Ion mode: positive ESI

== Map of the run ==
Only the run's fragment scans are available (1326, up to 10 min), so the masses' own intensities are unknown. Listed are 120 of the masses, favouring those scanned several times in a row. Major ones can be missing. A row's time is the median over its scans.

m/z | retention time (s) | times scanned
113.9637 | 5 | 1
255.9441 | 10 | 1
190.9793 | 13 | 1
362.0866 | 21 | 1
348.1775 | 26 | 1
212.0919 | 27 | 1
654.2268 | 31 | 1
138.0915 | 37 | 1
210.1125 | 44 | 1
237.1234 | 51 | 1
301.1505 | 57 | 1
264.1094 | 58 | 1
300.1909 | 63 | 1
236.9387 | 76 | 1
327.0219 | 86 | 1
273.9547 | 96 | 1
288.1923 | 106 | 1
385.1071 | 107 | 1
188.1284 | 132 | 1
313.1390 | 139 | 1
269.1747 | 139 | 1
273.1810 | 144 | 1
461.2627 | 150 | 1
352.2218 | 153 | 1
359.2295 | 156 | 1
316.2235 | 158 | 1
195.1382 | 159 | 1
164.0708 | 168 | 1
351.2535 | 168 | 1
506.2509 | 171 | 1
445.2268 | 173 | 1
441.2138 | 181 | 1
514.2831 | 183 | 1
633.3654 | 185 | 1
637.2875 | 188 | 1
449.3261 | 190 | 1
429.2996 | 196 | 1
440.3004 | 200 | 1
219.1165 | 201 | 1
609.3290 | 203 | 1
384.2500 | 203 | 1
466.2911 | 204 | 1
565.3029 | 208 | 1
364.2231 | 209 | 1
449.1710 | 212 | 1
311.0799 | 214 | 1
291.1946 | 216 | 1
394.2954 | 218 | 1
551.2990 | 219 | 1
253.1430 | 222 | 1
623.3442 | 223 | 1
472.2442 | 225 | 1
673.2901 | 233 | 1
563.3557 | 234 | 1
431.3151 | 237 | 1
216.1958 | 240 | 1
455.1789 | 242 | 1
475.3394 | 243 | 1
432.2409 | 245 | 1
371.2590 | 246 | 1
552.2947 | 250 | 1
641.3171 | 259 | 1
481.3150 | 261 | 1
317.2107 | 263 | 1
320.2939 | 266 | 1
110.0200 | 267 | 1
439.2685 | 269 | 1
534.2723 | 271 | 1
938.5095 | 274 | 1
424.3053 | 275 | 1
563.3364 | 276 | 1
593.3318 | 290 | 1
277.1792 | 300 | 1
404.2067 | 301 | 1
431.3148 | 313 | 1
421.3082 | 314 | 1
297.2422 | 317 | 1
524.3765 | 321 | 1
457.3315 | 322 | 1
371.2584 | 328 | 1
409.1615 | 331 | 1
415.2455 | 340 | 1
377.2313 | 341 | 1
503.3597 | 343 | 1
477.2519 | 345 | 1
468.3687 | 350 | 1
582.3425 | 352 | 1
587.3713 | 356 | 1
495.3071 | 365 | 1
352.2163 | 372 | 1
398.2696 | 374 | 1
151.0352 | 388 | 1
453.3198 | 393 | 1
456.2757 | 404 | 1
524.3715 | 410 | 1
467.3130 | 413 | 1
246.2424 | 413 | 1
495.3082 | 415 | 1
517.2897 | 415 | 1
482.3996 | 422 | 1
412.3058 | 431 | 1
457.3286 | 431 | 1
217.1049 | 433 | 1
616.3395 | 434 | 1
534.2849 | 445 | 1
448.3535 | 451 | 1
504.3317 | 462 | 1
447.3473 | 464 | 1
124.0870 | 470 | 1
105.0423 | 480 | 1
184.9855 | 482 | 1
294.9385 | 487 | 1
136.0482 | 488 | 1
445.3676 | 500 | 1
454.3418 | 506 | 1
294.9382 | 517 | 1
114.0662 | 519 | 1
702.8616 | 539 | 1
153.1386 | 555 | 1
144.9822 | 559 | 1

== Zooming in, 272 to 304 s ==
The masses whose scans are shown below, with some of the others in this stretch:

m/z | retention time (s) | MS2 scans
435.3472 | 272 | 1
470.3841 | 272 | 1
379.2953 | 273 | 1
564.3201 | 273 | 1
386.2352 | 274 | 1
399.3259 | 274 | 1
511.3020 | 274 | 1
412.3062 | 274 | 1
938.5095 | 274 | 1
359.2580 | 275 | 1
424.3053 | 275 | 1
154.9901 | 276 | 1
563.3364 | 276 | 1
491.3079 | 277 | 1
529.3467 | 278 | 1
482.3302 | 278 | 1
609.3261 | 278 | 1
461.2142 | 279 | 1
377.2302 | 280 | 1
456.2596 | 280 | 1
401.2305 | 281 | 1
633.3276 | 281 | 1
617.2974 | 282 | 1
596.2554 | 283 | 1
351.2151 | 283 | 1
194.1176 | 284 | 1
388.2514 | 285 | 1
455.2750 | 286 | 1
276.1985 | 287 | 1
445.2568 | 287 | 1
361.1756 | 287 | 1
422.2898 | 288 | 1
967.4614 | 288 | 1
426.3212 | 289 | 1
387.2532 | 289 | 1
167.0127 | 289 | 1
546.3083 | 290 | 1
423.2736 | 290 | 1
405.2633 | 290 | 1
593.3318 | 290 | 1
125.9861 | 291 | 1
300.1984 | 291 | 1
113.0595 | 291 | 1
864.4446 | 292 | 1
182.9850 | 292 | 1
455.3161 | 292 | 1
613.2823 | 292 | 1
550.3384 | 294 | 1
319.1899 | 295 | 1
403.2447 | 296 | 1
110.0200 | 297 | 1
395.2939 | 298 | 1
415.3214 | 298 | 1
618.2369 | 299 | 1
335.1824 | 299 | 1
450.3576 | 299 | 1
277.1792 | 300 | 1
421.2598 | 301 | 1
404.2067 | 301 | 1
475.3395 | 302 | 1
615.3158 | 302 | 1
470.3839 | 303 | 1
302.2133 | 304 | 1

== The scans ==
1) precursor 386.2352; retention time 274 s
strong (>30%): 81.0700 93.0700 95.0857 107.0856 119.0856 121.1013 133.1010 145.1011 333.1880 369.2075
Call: Likely formula C20H32O4S ([M+NH4]+, ion C20H36NO4S+).
Peak formulas, by exact mass:
333.1880 = C20H29O2S+
145.1011 = C11H13+
133.1010 = C10H13+
121.1013 = C9H13+
119.0856 = C9H11+
107.0856 = C8H11+
95.0857 = C7H11+
93.0700 = C7H9+
81.0700 = C6H9+

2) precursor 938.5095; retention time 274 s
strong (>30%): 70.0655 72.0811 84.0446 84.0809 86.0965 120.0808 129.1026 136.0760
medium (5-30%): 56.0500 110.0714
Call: By mass alone: 136.0760 C8H10NO+, 129.1026 C6H13N2O+, 120.0808 C8H10N+, 110.0714 C5H8N3+, 86.0965 C5H12N+, 84.0809 C5H10N+, 84.0446 C4H6NO+, 72.0811 C4H10N+, 70.0655 C4H8N+, 56.0500 C3H6N+. No formula scored well. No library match.

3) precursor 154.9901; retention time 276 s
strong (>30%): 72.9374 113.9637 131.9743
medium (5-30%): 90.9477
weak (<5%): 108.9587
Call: Likely inorganic or metal-containing ion.

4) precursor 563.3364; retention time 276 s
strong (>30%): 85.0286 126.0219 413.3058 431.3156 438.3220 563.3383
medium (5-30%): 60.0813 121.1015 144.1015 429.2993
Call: Likely formula C27H50N2O8S ([M+H]+, ion C27H51N2O8S+).
Peak formulas, by exact mass:
563.3383 = C27H51N2O8S+ (precursor)
438.3220 = C25H44NO5+
144.1015 = C7H14NO2+
126.0219 = C2H8NO3S+
121.1015 = C9H13+
85.0286 = C4H5O2+
60.0813 = C3H10N+
Structure candidates for C27H50N2O8S [M+H]+, most likely first:
C[N+](C)(C)CC(CC(=O)[O-])OC(=O)CCCCCCCC=CCCCCCCCC(=O)NCCS(=O)(=O)O (in silico): 0.19
not listed: 0.81

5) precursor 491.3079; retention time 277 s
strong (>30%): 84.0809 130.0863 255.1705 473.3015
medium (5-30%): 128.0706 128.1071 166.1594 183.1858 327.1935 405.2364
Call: Tentative composition C27H43N2O6+.
Peak formulas, by exact mass:
473.3015 = C27H41N2O5+
327.1935 = C16H27N2O5+
255.1705 = C13H23N2O3+
183.1858 = C11H23N2+
166.1594 = C11H20N+
130.0863 = C6H12NO2+
128.1071 = C7H14NO+
128.0706 = C6H10NO2+
84.0809 = C5H10N+

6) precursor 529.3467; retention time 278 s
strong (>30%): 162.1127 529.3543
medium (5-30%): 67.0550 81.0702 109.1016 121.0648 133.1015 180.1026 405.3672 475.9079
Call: By mass alone: 162.1127 C7H16NO3+, 133.1015 C10H13+, 109.1016 C8H13+, 81.0702 C6H9+, 67.0550 C5H7+. Tentative formulas, best first: C27H49N2O8+ 0.10. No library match.

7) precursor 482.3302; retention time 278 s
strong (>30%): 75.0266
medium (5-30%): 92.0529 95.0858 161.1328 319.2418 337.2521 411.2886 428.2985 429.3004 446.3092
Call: Tentatively CSCCNC(=O)CCC(C)C1CCC2C3C(O)C(O)C4CC(O)CCC4(C)C3CCC12C (C27H47NO4S, [M+H]+). Likely class: Steroids and steroid derivatives.
Peak formulas, by exact mass:
446.3092 = C27H44NO2S+
428.2985 = C27H42NOS+
337.2521 = C24H33O+
319.2418 = C24H31+
161.1328 = C12H17+
95.0858 = C7H11+
92.0529 = C3H10NS+
75.0266 = C3H7S+
Structure candidates for C27H47NO4S [M+H]+, most likely first:
CSCCNC(=O)CCC(C)C1CCC2C3C(O)C(O)C4CC(O)CCC4(C)C3CCC12C: 0.56
CSCCNC(=O)CCC(C)C1CCC2C3C(O)CC4CC(O)CCC4(C)C3CC(O)C12C: 0.17
not listed: 0.27

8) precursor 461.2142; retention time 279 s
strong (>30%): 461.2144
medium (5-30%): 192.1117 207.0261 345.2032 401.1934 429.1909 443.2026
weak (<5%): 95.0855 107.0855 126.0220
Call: Losses from the precursor: H2O to 443.2026, C2H4O2 to 401.1934. By mass alone: 107.0855 C8H11+, 95.0855 C7H11+. No formula scored well. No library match.

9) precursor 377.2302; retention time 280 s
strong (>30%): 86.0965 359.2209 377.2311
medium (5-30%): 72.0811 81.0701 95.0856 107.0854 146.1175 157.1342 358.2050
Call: Losses from the precursor: H2O to 359.2209. Tentative formulas, best first: C18H29N6O3+ 0.63. Top candidate: [M+H]+ of C18H28N6O3. If C18H29N6O3+: assigned ions: 359.2209 C18H27N6O2+, 157.1342 C8H17N2O+, 146.1175 C7H16NO2+, 107.0854 C8H11+, 95.0856 C7H11+, 86.0965 C5H12N+, 81.0701 C6H9+, 72.0811 C4H10N+. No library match.

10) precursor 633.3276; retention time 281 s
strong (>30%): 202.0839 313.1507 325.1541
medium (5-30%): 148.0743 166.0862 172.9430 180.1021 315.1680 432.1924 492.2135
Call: Likely formula C33H46N4O7 ([M+Na]+, ion C33H46N4NaO7+). Likely class: Tetrapyrroles and derivatives.
Peak formulas, by exact mass:
432.1924 = C25H26N3O4+
313.1507 = C13H21N4O5+
202.0839 = C10H13NNaO2+
180.1021 = C10H14NO2+
166.0862 = C9H12NO2+

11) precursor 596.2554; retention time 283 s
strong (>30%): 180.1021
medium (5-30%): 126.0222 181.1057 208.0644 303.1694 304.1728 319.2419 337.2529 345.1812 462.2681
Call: Tentative composition C26H46NO10S2+.
Peak formulas, by exact mass:
462.2681 = C22H40NO9+
337.2529 = C24H33O+
319.2419 = C24H31+
208.0644 = C7H14NO4S+
180.1021 = C10H14NO2+
126.0222 = C2H8NO3S+

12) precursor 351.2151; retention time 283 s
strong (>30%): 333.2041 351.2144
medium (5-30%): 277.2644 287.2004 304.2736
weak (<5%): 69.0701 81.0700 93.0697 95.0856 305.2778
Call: Losses from the precursor: H2O to 333.2041, CH2O2 + H2O to 287.2004. By mass alone: 95.0856 C7H11+, 93.0697 C7H9+, 81.0700 C6H9+, 69.0701 C5H9+. No formula scored well. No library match.

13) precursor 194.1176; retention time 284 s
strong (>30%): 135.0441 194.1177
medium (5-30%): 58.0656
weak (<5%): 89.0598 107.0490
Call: Tentatively (4-carboxyphenyl)methyl-trimethylazanium, C[N+](C)(C)Cc1ccc(C(=O)O)cc1 (C11H16NO2, [M]+).
Peak formulas, by exact mass:
194.1177 = C11H16NO2+ (precursor)
135.0441 = C8H7O2+
107.0490 = C7H7O+
58.0656 = C3H8N+
Structure candidates for C11H16NO2 [M]+, most likely first:
(4-carboxyphenyl)methyl-trimethylazanium, C[N+](C)(C)Cc1ccc(C(=O)O)cc1: 0.58
(3-carboxyphenyl)methyl-trimethylazanium, C[N+](C)(C)Cc1cccc(C(=O)O)c1: 0.06
not listed: 0.36

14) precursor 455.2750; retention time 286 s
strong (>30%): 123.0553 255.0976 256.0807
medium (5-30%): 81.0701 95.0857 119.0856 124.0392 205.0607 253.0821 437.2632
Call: Tentative composition C23H39N2O7+.
Peak formulas, by exact mass:
437.2632 = C23H37N2O6+
256.0807 = C11H14NO6+
255.0976 = C11H15N2O5+
253.0821 = C11H13N2O5+
205.0607 = C10H9N2O3+
124.0392 = C6H6NO2+
123.0553 = C6H7N2O+
119.0856 = C9H11+
95.0857 = C7H11+
81.0701 = C6H9+

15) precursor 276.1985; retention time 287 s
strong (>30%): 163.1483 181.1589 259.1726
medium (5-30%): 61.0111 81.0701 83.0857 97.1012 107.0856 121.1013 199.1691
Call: Losses from the precursor: NH3 to 259.1726. Tentative formulas, best first: C14H30NO2S+ 0.67. Top candidate: [M+H]+ of C14H29NO2S. If C14H30NO2S+: assigned ions: 259.1726 C14H27O2S+, 199.1691 C12H23O2+, 181.1589 C12H21O+, 163.1483 C12H19+, 121.1013 C9H13+, 107.0856 C8H11+, 97.1012 C7H13+, 83.0857 C6H11+, 81.0701 C6H9+, 61.0111 C2H5S+. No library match.

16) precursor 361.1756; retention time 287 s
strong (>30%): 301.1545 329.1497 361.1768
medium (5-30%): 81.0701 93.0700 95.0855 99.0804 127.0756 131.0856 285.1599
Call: Losses from the precursor: CH4O to 329.1497, C2H4O2 to 301.1545. Tentative formulas, best first: C19H25N2O5+ 0.57. Top candidate: [M+H]+ of C19H24N2O5. If C19H25N2O5+: assigned product ions: 329.1497 C18H21N2O4+, 301.1545 C17H21N2O3+, 285.1599 C17H21N2O2+, 131.0856 C10H11+, 127.0756 C7H11O2+, 99.0804 C6H11O+, 95.0855 C7H11+, 93.0700 C7H9+, 81.0701 C6H9+. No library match.

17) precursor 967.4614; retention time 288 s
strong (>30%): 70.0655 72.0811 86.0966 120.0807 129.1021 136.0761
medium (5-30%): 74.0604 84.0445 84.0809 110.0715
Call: By mass alone: 136.0761 C8H10NO+, 120.0807 C8H10N+, 86.0966 C5H12N+, 84.0809 C5H10N+, 84.0445 C4H6NO+, 74.0604 C3H8NO+, 72.0811 C4H10N+, 70.0655 C4H8N+. No formula scored well. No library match.

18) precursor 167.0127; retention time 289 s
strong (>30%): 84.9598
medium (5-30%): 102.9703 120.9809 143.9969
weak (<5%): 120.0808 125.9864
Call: Likely inorganic or metal-containing ion.

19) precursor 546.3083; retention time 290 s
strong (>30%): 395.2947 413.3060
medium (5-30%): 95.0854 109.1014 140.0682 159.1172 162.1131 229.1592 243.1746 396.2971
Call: Tentative composition C27H48NO8S+.

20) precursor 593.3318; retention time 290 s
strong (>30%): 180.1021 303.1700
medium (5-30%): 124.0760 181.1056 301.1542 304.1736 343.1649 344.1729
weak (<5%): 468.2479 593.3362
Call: Tentatively Urobilinogen, CCC1=C(C)C(Cc2[nH]c(Cc3[nH]c(CC4NC(=O)C(C)=C4CC)c(C)c3CCC(=O)O)c(CCC(=O)O)c2C)NC1=O (C33H44N4O6, [M+H]+). Likely class: Tetrapyrroles and derivatives.
Peak formulas, by exact mass:
593.3362 = C33H45N4O6+ (precursor)
344.1729 = C19H24N2O4+•
343.1649 = C19H23N2O4+
303.1700 = C17H23N2O3+
301.1542 = C17H21N2O3+
180.1021 = C10H14NO2+
124.0760 = C7H10NO+
Structure candidates for C33H44N4O6 [M+H]+, most likely first:
Urobilinogen, CCC1=C(C)C(Cc2[nH]c(Cc3[nH]c(CC4NC(=O)C(C)=C4CC)c(C)c3CCC(=O)O)c(CCC(=O)O)c2C)NC1=O: 0.69
CCC1=C(C)C(Cc2[nH]c(Cc3[nH]c(CC4NC(=O)C(CC)=C4C)c(C)c3CCC(=O)O)c(CCC(=O)O)c2C)NC1=O: 0.06
not listed: 0.25

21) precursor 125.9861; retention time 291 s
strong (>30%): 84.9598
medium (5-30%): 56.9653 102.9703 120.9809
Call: Probably not a sample metabolite as such: calcium adduct ion, CaC3H4NO2+.

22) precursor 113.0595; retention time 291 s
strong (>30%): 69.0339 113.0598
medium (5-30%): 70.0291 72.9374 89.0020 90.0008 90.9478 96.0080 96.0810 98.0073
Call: Tentatively (Hydroxyethyl)methacrylate, C=C(C)C(=O)OCCO (C6H10O3, [M+H-H2O]+). This scan alone may not settle the call.
Peak formulas, by exact mass:
113.0598 = C6H9O2+ (precursor)
69.0339 = C4H5O+
Structure candidates for C6H10O3 [M+H-H2O]+, most likely first:
(Hydroxyethyl)methacrylate, C=C(C)C(=O)OCCO: 0.66
not listed: 0.34

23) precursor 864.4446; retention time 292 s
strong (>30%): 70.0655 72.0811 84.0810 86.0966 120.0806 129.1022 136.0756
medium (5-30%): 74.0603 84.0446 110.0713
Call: By mass alone: 120.0806 C8H10N+, 110.0713 C5H8N3+, 86.0966 C5H12N+, 84.0810 C5H10N+, 84.0446 C4H6NO+, 74.0603 C3H8NO+, 72.0811 C4H10N+, 70.0655 C4H8N+. No formula scored well. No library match.

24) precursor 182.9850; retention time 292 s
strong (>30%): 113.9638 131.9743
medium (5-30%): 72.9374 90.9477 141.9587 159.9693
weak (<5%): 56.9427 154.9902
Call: Likely inorganic or metal-containing ion.

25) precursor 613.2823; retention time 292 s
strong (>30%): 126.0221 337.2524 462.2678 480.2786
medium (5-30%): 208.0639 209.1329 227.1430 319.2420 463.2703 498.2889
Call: Tentatively 3-Sulfocholyltaurine, CC(CCC(=O)NCCS(=O)(=O)O)C1CCC2C3C(O)CC4CC(OS(=O)(=O)O)CCC4(C)C3CC(O)C12C or a related isomer (C26H45NO10S2, [M+NH4]+).
Peak formulas, by exact mass:
480.2786 = C22H42NO10+
462.2678 = C22H40NO9+
227.1430 = C16H19O+
208.0639 = C7H14NO4S+
126.0221 = C2H8NO3S+
Structure candidates for C26H45NO10S2 [M+NH4]+, most likely first:
3-Sulfocholyltaurine, CC(CCC(=O)NCCS(=O)(=O)O)C1CCC2C3C(O)CC4CC(OS(=O)(=O)O)CCC4(C)C3CC(O)C12C: 0.28
CC(CCC(=O)NCCS(=O)(=O)O)C1CCC2C3C(OS(=O)(=O)O)CC4CC(O)CCC4(C)C3CC(O)C12C: 0.14
CC(CCC(=O)NCCS(=O)(=O)O)C1CCC2C3C(O)CC4CC(O)CCC4(C)C3CC(OS(=O)(=O)O)C12C (in silico): 0.03
not listed: 0.55

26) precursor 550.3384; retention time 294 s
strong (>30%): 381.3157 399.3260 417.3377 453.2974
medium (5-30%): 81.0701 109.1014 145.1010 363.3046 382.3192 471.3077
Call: Likely formula C27H48O8S ([M+NH4]+, ion C27H52NO8S+).

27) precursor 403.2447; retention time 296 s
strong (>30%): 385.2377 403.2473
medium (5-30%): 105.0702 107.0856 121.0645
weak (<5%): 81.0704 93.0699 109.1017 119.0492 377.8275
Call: Likely formula C22H36O5 ([M+Na]+, ion C22H36NaO5+).
Peak formulas, by exact mass:
403.2473 = C22H36NaO5+ (precursor)
121.0645 = C8H9O+
119.0492 = C8H7O+
109.1017 = C8H13+
107.0856 = C8H11+
105.0702 = C8H9+
93.0699 = C7H9+
81.0704 = C6H9+
Structure candidates for C22H36O5 [M+Na]+, most likely first:
Limaprost, CCCCC(C)CC(O)C=CC1C(O)CC(=O)C1CCCCC=CC(=O)O: 0.33
16,16-dimethyl Prostaglandin E2, CCCCC(C)(C)C(O)C=CC1C(O)CC(=O)C1CC=CCCCC(=O)O: 0.07
not listed: 0.60

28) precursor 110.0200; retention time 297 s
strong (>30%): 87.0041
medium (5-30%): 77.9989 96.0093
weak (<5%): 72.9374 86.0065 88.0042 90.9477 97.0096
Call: Likely inorganic or metal-containing ion. This scan alone may not settle the call.

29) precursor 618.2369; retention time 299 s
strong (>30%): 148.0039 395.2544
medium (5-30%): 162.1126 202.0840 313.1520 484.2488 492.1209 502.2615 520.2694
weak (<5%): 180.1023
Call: Tentatively 3-Sulfocholyltaurine, CC(CCC(=O)NCCS(=O)(=O)O)C1CCC2C3C(O)CC4CC(OS(=O)(=O)O)CCC4(C)C3CC(O)C12C or a related isomer (C26H45NO10S2, [M+Na]+). Likely class: Steroids and steroid derivatives.
Peak formulas, by exact mass:
520.2694 = C26H43NNaO6S+
202.0840 = C10H13NNaO2+
180.1023 = C10H14NO2+
162.1126 = C7H16NO3+
Structure candidates for C26H45NO10S2 [M+Na]+, most likely first:
3-Sulfocholyltaurine, CC(CCC(=O)NCCS(=O)(=O)O)C1CCC2C3C(O)CC4CC(OS(=O)(=O)O)CCC4(C)C3CC(O)C12C: 0.13
CC(CCC(=O)NCCS(=O)(=O)O)C1CCC2C3C(OS(=O)(=O)O)CC4CC(O)CCC4(C)C3CC(O)C12C: 0.09
CC(CCC(=O)NCCS(=O)(=O)O)C1CCC2C3C(OS(=O)(=O)O)C(O)C4CC(O)CCC4(C)C3CCC12C: 0.07
not listed: 0.71

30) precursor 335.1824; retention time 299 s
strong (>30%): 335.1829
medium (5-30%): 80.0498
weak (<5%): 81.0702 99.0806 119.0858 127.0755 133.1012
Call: Composition C17H28NaO5+; not identified further. This ion alone may not settle the call.

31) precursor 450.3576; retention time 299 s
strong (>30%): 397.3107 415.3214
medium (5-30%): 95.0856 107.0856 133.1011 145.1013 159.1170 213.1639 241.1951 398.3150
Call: Likely formula C27H44O4 ([M+NH4]+, ion C27H48NO4+).
Peak formulas, by exact mass:
415.3214 = C27H43O3+
397.3107 = C27H41O2+
241.1951 = C18H25+
213.1639 = C16H21+
159.1170 = C12H15+
145.1013 = C11H13+
133.1011 = C10H13+
107.0856 = C8H11+
95.0856 = C7H11+
Structure candidates for C27H44O4 [M+NH4]+, most likely first:
3beta,7alpha-Dihydroxy-5-cholestenoate, CC(CCCC(C)C1CCC2C3C(O)C=C4CC(O)CCC4(C)C3CCC12C)C(=O)O: 0.17
CC(CCCC(C)C1CCC2C3=CCC4CC(O)CCC4(C)C3CC(O)C21C)C(=O)O (in silico): 0.03
not listed: 0.80

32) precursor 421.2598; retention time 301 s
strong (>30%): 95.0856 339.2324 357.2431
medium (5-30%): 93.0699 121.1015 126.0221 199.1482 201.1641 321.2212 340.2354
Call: Likely formula C24H36O6 ([M+H]+, ion C24H37O6+). Likely class: Steroids and steroid derivatives.
Peak formulas, by exact mass:
357.2431 = C23H33O3+
339.2324 = C23H31O2+
321.2212 = C23H29O+
201.1641 = C15H21+
199.1482 = C15H19+
121.1015 = C9H13+
95.0856 = C7H11+
93.0699 = C7H9+

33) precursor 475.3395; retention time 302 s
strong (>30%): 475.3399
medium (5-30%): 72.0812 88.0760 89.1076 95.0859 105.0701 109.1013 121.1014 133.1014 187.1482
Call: Tentative composition C29H47O5+. This ion alone may not settle the call.
Peak formulas, by exact mass:
475.3399 = C29H47O5+ (precursor)
187.1482 = C14H19+
133.1014 = C10H13+
121.1014 = C9H13+
109.1013 = C8H13+
105.0701 = C8H9+
95.0859 = C7H11+

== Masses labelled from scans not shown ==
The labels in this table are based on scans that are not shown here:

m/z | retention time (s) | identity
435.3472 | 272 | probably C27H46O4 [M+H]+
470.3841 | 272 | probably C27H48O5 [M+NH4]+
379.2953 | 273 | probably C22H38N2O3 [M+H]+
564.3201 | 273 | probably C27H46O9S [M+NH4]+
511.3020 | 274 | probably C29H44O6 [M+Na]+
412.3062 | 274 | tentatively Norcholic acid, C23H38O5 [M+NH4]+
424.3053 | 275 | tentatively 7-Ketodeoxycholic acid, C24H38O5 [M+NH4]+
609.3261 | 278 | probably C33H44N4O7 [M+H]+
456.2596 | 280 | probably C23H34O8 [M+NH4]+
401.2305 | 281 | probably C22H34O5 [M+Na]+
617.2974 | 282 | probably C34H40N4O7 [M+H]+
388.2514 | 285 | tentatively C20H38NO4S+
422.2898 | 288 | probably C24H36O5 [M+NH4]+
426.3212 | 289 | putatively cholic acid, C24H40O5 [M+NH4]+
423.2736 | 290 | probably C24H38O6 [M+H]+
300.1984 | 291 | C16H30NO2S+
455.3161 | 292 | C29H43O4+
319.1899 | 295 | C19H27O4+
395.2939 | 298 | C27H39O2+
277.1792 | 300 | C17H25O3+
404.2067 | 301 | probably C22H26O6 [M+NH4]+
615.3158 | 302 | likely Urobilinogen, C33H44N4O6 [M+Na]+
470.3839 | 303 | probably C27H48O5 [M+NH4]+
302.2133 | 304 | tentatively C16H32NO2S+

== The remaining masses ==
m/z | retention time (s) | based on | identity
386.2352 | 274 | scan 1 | probably C20H32O4S [M+NH4]+
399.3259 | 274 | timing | probably [M+H-2H2O]+ of the molecule that gives 435.3472 (C27H46O4)
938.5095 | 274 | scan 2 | not assigned
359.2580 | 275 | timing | probably [M+H-2H2O]+ of the molecule that gives 412.3062 (tentatively Norcholic acid)
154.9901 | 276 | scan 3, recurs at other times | probably an inorganic or metal-containing ion (perhaps background, or a peak's tail)
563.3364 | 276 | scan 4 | probably C27H50N2O8S [M+H]+
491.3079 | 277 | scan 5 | tentatively C27H43N2O6+
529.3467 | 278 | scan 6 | not assigned
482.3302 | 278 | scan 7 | tentatively CSCCNC(=O)CCC(C)C1CCC2C3C(O)C(O)C4CC(O)CCC4(C)C3CCC12C, C27H47NO4S [M+H]+
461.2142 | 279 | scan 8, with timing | probably [M+Na]+ of the molecule that gives 456.2596 (C23H34O8)
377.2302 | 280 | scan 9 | not assigned
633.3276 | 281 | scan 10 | probably C33H46N4O7 [M+Na]+
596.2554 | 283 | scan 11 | tentatively C26H46NO10S2+
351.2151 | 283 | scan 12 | not assigned
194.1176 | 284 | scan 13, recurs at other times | tentatively (4-carboxyphenyl)methyl-trimethylazanium, C11H16NO2 [M]+, usually a lab contaminant (perhaps background, or a peak's tail)
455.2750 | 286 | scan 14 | tentatively C23H39N2O7+
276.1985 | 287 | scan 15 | not assigned
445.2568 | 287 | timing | probably [M+Na]+ of the molecule that gives 423.2736 (C24H38O6)
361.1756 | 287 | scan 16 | not assigned
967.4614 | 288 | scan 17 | not assigned
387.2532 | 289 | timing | probably [M+H-H2O]+ of the molecule that gives 422.2898 (C24H36O5)
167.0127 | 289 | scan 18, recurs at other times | probably an inorganic or metal-containing ion (perhaps background, or a peak's tail)
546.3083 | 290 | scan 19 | tentatively C27H48NO8S+
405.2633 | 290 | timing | probably [M+H]+ of the molecule that gives 422.2898 (C24H36O5)
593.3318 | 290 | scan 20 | tentatively Urobilinogen, C33H44N4O6 [M+H]+
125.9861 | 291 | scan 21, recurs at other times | probably a calcium adduct ion (perhaps background, or a peak's tail)
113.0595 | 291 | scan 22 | tentatively (Hydroxyethyl)methacrylate, C6H10O3 [M+H-H2O]+, usually a lab contaminant
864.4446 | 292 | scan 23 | not assigned
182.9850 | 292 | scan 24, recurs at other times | probably an inorganic or metal-containing ion (perhaps background, or a peak's tail)
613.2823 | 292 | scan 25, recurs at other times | tentatively 3-Sulfocholyltaurine or an isomer, C26H45NO10S2 [M+NH4]+ (perhaps background, or a peak's tail)
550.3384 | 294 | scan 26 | probably C27H48O8S [M+NH4]+
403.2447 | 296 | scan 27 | probably C22H36O5 [M+Na]+
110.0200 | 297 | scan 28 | probably an inorganic or metal-containing ion
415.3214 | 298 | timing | probably [M+H-H2O]+ of the molecule that gives 450.3576 (C27H44O4)
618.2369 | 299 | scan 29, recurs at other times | tentatively 3-Sulfocholyltaurine or an isomer, C26H45NO10S2 [M+Na]+ (perhaps background, or a peak's tail)
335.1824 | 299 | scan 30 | probably C17H28NaO5+
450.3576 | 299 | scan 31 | probably C27H44O4 [M+NH4]+
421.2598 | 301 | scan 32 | probably C24H36O6 [M+H]+
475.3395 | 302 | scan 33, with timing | tentatively C29H47O5+, though it may just be [M+Na]+ of the molecule that gives 470.3839 (C27H48O5)

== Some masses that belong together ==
- At 272 s, 2 masses probably come from one molecule, C27H46O4: 435.3472 [M+H]+ and 399.3259 [M+H-2H2O]+.
- At 274 s, 2 masses probably come from one molecule, tentatively Norcholic acid (C23H38O5): 412.3062 [M+NH4]+ and 359.2580 [M+H-2H2O]+.
- At 280 s, 2 masses probably come from one molecule, C23H34O8: 456.2596 [M+NH4]+ and 461.2142 [M+Na]+.
- At 288 s, 3 masses probably come from one molecule, C24H36O5: 422.2898 [M+NH4]+, 405.2633 [M+H]+ and 387.2532 [M+H-H2O]+.
- At 290 s, 2 masses probably come from one molecule, C24H38O6: 423.2736 [M+H]+ and 445.2568 [M+Na]+.
- At 299 s, 2 masses probably come from one molecule, C27H44O4: 450.3576 [M+NH4]+ and 415.3214 [M+H-H2O]+.